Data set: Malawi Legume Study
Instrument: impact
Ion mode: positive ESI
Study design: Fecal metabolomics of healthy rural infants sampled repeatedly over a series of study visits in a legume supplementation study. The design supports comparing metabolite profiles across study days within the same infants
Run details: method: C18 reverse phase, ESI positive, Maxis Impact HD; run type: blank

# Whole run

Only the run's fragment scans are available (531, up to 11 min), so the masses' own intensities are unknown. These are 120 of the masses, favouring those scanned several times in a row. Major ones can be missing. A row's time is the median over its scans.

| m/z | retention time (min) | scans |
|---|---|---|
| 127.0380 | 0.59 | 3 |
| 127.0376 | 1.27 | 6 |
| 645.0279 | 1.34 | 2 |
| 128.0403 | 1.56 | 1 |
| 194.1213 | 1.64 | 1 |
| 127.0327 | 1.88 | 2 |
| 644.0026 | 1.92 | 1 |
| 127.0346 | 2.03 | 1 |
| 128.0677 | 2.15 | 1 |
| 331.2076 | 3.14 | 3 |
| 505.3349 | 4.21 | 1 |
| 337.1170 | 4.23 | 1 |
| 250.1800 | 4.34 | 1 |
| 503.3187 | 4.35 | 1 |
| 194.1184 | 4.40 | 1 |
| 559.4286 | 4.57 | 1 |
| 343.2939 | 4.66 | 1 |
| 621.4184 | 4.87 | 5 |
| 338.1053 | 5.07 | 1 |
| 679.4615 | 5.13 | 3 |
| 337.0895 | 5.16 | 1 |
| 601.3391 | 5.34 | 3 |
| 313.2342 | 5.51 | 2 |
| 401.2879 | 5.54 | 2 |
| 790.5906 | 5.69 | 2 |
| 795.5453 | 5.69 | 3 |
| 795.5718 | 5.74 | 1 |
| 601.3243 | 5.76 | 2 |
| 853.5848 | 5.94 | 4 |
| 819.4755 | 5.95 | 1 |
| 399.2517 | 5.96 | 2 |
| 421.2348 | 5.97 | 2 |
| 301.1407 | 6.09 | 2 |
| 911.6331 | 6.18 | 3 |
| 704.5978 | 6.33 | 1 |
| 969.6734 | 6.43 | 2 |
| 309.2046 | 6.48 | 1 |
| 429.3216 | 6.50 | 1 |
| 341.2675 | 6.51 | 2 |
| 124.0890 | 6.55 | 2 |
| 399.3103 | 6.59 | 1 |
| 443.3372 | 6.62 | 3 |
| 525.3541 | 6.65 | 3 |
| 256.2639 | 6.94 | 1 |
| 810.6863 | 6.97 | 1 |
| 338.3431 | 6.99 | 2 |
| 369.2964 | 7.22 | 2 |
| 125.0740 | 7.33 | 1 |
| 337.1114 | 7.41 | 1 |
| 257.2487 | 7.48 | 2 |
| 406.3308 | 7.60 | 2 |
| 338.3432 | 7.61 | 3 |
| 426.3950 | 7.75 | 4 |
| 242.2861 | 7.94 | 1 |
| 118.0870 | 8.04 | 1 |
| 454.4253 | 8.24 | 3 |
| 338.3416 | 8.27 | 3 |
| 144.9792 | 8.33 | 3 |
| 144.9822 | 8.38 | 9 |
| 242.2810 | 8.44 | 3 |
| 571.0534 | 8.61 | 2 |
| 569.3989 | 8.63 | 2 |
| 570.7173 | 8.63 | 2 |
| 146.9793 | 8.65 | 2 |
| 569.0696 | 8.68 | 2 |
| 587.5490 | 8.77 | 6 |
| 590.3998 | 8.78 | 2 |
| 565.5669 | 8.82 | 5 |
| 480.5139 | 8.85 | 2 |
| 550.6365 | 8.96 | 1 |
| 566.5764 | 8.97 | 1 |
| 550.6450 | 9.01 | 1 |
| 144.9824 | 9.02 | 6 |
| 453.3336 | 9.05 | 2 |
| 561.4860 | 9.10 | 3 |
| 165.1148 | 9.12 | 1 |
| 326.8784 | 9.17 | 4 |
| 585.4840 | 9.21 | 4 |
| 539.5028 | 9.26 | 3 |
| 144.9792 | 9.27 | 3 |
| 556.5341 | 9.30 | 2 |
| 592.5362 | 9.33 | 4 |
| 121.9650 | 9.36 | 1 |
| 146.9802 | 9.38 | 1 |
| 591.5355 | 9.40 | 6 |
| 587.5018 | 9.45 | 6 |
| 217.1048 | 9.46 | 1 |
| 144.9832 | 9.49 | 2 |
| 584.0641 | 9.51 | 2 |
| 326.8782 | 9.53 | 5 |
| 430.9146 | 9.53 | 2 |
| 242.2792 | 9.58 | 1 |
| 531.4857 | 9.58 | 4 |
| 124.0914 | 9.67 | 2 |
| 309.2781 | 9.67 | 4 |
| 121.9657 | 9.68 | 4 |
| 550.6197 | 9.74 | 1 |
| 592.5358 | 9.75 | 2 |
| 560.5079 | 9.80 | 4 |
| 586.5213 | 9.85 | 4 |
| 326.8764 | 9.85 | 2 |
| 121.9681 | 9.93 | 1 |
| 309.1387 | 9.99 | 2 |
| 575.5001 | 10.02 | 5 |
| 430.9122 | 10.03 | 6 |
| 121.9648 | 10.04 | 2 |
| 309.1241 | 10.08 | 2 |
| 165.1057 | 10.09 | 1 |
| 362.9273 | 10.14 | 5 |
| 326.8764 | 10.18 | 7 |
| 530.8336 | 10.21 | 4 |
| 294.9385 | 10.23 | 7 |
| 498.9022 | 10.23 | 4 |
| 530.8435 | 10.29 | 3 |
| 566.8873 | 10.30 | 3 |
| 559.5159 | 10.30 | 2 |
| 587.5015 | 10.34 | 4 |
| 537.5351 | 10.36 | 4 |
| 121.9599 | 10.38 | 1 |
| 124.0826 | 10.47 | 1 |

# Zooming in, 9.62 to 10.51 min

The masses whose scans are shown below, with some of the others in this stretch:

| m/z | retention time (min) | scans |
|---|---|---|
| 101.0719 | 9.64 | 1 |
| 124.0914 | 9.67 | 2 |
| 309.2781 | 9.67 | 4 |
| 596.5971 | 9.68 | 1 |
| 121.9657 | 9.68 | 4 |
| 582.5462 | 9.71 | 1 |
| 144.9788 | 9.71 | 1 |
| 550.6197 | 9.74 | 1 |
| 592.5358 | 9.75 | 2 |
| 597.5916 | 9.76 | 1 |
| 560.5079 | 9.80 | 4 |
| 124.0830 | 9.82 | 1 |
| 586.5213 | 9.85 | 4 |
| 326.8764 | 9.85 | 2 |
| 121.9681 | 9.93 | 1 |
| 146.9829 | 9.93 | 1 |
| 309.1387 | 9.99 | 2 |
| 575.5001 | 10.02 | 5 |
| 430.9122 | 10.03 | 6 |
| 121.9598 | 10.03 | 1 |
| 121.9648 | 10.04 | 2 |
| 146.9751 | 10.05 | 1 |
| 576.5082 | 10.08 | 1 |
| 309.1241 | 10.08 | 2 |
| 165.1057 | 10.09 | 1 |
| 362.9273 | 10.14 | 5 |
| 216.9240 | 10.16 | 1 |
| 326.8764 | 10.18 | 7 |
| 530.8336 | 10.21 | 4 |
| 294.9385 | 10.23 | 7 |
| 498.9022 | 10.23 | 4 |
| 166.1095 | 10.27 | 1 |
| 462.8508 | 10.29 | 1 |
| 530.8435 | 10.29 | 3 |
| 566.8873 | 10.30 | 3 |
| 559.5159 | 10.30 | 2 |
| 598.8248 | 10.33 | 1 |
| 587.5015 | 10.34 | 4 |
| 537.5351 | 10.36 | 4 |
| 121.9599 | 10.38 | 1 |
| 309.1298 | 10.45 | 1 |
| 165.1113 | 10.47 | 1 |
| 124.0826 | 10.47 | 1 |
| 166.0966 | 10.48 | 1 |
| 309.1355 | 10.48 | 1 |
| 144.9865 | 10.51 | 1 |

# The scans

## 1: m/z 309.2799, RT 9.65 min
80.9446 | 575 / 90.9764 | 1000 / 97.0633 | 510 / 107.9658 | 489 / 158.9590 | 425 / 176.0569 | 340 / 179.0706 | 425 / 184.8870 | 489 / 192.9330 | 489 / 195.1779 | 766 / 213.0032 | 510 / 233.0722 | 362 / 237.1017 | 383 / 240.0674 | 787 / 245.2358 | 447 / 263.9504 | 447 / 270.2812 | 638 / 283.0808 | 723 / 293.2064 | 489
Ion formula probably C20H37O2+. This scan alone may not settle the call.

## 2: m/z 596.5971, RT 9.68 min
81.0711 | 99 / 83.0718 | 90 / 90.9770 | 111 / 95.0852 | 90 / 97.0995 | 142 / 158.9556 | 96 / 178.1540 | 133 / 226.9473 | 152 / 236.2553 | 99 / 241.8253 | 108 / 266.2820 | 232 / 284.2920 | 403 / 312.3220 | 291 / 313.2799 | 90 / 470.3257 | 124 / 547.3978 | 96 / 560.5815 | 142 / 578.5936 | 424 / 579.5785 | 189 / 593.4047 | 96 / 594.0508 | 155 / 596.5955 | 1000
Composition C38H78NO3+; not identified further. This scan alone may not settle the call.

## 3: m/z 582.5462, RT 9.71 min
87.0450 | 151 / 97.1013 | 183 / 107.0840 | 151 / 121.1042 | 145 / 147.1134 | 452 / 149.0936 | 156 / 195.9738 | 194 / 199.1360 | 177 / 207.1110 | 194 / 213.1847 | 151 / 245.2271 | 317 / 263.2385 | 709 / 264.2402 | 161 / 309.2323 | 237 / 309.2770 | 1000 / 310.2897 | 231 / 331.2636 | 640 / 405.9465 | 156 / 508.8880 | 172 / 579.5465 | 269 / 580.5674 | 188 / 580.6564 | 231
Likely formula C36H68O4 ([M+NH4]+, ion C36H72NO4+). Some main peaks are unassigned, so the spectrum may be mixed.

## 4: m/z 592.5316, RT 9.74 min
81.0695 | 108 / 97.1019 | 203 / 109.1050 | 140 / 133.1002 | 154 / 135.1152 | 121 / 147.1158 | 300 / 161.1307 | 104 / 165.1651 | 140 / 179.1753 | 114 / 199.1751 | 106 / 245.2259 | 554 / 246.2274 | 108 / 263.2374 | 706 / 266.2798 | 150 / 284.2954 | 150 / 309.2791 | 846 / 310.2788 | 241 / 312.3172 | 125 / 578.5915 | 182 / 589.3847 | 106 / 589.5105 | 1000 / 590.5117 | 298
Ion formula probably C37H70NO4+.
Peak formulas, by exact mass:
  81.0695 = C6H9+
  97.1019 = C7H13+
  133.1002 = C10H13+
  147.1158 = C11H15+
  165.1651 = C12H21+
  245.2259 = C18H29+
  263.2374 = C18H31O+
  284.2954 = C18H38NO+
  309.2791 = C20H37O2+

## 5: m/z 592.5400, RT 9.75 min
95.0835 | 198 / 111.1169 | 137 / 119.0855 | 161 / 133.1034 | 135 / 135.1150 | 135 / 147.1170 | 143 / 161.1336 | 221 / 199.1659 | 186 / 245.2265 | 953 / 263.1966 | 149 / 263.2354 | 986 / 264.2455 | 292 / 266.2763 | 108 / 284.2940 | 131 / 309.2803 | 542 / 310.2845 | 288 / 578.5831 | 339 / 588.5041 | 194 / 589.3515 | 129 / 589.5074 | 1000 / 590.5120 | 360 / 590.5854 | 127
Fragments with one fitting formula: 161.1336 C12H17+, 147.1170 C11H15+, 119.0855 C9H11+, 111.1169 C8H15+. Formula: undetermined. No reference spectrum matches.

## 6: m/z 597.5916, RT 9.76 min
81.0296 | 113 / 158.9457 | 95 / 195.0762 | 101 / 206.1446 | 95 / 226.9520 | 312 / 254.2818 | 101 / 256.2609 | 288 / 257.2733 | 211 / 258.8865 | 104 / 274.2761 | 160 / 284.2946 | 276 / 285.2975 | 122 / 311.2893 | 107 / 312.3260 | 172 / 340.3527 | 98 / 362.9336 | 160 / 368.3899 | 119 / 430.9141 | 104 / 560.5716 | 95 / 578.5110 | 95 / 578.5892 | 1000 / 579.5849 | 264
Ion formula probably C37H77N2O3+.

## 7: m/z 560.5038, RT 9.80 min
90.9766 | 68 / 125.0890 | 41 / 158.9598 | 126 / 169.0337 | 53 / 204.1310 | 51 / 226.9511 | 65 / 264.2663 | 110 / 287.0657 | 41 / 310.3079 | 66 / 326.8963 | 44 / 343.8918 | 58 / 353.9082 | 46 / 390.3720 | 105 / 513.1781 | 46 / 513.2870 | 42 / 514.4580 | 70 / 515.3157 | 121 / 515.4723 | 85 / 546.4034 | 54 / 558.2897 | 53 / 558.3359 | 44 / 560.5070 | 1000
Ion formula probably C36H66NO3+. This scan alone may not settle the call.

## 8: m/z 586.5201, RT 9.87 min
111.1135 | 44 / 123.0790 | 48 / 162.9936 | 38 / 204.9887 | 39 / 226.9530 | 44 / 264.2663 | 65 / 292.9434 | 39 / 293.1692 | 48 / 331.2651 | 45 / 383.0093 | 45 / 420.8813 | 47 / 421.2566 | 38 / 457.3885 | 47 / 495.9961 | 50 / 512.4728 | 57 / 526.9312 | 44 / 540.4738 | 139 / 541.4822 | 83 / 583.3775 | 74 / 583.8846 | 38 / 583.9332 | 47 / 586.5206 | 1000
Ion formula probably C38H68NO3+.

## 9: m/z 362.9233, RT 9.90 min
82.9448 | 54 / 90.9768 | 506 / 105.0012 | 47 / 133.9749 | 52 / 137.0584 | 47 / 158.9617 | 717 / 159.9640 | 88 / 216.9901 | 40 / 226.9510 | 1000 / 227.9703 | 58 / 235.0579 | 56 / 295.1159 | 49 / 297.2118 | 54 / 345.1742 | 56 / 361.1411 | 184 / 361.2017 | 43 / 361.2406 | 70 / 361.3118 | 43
Likely salt cluster ion.

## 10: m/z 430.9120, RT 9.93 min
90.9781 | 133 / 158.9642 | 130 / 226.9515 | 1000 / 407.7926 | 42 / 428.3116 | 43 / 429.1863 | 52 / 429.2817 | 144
Likely salt cluster ion.

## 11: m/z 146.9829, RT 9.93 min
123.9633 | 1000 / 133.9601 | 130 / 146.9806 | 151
Likely inorganic or metal-containing ion.

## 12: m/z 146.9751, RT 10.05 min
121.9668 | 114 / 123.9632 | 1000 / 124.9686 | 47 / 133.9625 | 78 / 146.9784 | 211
Likely inorganic or metal-containing ion.

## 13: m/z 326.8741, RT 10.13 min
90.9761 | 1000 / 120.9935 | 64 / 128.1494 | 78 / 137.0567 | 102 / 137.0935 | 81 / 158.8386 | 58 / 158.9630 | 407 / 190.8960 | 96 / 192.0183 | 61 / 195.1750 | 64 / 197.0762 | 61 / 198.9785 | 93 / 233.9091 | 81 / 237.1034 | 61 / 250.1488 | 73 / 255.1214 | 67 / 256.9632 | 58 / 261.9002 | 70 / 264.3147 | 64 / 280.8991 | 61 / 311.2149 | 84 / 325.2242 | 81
Likely inorganic or metal-containing ion. This scan alone may not settle the call.

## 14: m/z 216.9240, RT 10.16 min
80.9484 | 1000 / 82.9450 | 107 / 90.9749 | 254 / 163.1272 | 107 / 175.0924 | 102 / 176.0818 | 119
Likely salt cluster ion: C2O2ClF3Na3+. This scan alone may not settle the call.

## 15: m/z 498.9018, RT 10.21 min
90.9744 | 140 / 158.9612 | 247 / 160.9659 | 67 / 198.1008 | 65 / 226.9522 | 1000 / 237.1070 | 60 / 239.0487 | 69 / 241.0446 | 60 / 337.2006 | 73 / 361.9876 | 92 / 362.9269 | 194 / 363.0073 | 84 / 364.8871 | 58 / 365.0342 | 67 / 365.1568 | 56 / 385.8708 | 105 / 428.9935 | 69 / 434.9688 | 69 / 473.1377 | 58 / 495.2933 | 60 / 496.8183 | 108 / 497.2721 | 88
Likely salt cluster ion. This scan alone may not settle the call.

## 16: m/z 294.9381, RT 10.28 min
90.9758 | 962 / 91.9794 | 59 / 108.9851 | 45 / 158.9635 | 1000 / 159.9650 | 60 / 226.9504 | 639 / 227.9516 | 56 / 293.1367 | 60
Likely salt cluster ion.

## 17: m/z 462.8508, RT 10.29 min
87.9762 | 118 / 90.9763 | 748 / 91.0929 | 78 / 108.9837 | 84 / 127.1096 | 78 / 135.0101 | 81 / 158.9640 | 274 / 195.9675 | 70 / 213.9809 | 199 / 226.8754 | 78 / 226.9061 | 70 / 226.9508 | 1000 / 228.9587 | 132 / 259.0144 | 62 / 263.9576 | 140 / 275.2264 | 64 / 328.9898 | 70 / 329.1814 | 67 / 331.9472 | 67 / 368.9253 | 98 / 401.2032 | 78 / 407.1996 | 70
Likely inorganic or metal-containing ion. This scan alone may not settle the call.

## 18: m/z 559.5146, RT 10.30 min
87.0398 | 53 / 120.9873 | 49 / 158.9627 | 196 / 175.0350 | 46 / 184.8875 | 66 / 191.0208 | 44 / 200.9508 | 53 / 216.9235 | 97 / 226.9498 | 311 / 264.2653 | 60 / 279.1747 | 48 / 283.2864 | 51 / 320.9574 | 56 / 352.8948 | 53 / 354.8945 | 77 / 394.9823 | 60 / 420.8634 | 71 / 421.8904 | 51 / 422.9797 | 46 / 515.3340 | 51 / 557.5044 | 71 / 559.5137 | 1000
Ion formula probably C34H68N2NaO2+. This ion alone may not settle the call.

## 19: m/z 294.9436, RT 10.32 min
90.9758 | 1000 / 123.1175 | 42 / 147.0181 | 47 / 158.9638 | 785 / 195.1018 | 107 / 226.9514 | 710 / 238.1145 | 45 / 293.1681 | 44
Likely inorganic or metal-containing ion.

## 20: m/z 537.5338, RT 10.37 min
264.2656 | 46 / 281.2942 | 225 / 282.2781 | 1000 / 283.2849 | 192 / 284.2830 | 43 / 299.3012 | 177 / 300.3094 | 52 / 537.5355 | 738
Tentatively N-[2-(hexadecanoylamino)ethyl]hexadecanamide, CCCCCCCCCCCCCCCC(=O)NCCNC(=O)CCCCCCCCCCCCCCC or a related isomer (C34H68N2O2, [M+H]+). This scan alone may not settle the call.
Peak formulas, by exact mass:
  281.2942 = C18H37N2+
  282.2781 = C18H36NO+
  537.5355 = C34H69N2O2+ (precursor)

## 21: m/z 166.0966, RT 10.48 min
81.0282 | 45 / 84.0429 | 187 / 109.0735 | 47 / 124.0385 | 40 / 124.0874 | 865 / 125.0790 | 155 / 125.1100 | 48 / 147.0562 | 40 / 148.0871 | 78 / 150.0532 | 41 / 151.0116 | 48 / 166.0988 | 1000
Likely formula C8H11N3O ([M+H]+, ion C8H12N3O+). This scan alone may not settle the call.
Peak formulas, by exact mass:
  124.0874 = C6H10N3+ (loss of C2H2O)
  148.0871 = C8H10N3+ (loss of H2O)
  166.0988 = C8H12N3O+ (precursor)
Candidates for C8H11N3O [M+H]+, with the chance of each:
  N-(2,5-dimethylpyrimidin-4-yl)acetamide, CC(=O)Nc1nc(C)ncc1C (in silico) (6%)
  N-(2,6-dimethylpyrimidin-4-yl)acetamide, CC(=O)Nc1cc(C)nc(C)n1 (in silico) (4%)
  N-(4,6-dimethylpyrimidin-2-yl)acetamide, CC(=O)Nc1nc(C)cc(C)n1 (4%)
  not listed (86%)

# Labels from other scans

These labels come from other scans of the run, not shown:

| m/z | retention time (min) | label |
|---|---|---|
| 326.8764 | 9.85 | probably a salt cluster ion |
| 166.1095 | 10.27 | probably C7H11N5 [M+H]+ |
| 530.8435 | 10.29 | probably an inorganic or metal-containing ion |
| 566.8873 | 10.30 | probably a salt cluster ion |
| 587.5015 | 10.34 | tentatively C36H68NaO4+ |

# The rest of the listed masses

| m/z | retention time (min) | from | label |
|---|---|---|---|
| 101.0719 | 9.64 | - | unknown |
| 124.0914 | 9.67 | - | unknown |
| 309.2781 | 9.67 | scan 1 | tentatively C20H37O2+ |
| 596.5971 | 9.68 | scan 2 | probably C38H78NO3+ |
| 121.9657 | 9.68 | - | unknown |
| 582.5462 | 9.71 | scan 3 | probably C36H68O4 [M+NH4]+ (the spectrum may be mixed) |
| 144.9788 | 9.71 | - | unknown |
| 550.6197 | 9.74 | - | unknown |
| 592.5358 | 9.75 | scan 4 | tentatively C37H70NO4+ |
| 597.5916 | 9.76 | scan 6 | tentatively C37H77N2O3+ |
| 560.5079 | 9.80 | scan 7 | tentatively C36H66NO3+ |
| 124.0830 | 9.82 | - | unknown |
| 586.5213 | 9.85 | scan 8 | tentatively C38H68NO3+ |
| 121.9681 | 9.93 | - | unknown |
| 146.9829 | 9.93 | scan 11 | probably an inorganic or metal-containing ion |
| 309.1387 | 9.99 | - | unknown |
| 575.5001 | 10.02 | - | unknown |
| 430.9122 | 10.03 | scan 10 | probably a salt cluster ion |
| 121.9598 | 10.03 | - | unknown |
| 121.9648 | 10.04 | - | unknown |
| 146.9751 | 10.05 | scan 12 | probably an inorganic or metal-containing ion |
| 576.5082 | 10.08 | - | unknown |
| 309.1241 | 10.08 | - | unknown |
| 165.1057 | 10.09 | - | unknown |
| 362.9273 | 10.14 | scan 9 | probably a salt cluster ion |
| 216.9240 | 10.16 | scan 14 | probably a salt cluster ion |
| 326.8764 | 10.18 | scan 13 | probably an inorganic or metal-containing ion |
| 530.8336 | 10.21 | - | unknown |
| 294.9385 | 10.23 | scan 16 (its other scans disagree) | probably a salt cluster ion |
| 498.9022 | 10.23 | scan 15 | probably a salt cluster ion |
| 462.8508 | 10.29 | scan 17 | probably an inorganic or metal-containing ion |
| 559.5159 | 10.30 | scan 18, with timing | probably [M+Na]+ of the molecule that gives 537.5351 (tentatively N-[2-(hexadecanoylamino)ethyl]hexadecanamide or an isomer), usually a lab contaminant |
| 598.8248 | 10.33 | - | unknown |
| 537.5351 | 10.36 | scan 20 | tentatively N-[2-(hexadecanoylamino)ethyl]hexadecanamide or an isomer, C34H68N2O2 [M+H]+, usually a lab contaminant |
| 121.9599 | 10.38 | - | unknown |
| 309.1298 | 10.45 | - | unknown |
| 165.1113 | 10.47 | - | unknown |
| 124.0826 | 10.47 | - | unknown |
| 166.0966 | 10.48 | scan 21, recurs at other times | probably C8H11N3O [M+H]+ (perhaps background, or a peak's tail) |
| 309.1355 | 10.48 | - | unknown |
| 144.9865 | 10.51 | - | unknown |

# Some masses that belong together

- At 10.36 min, 2 masses probably come from one molecule, tentatively N-[2-(hexadecanoylamino)ethyl]hexadecanamide or an isomer (C34H68N2O2), usually a lab contaminant: 537.5351 [M+H]+ and 559.5159 [M+Na]+.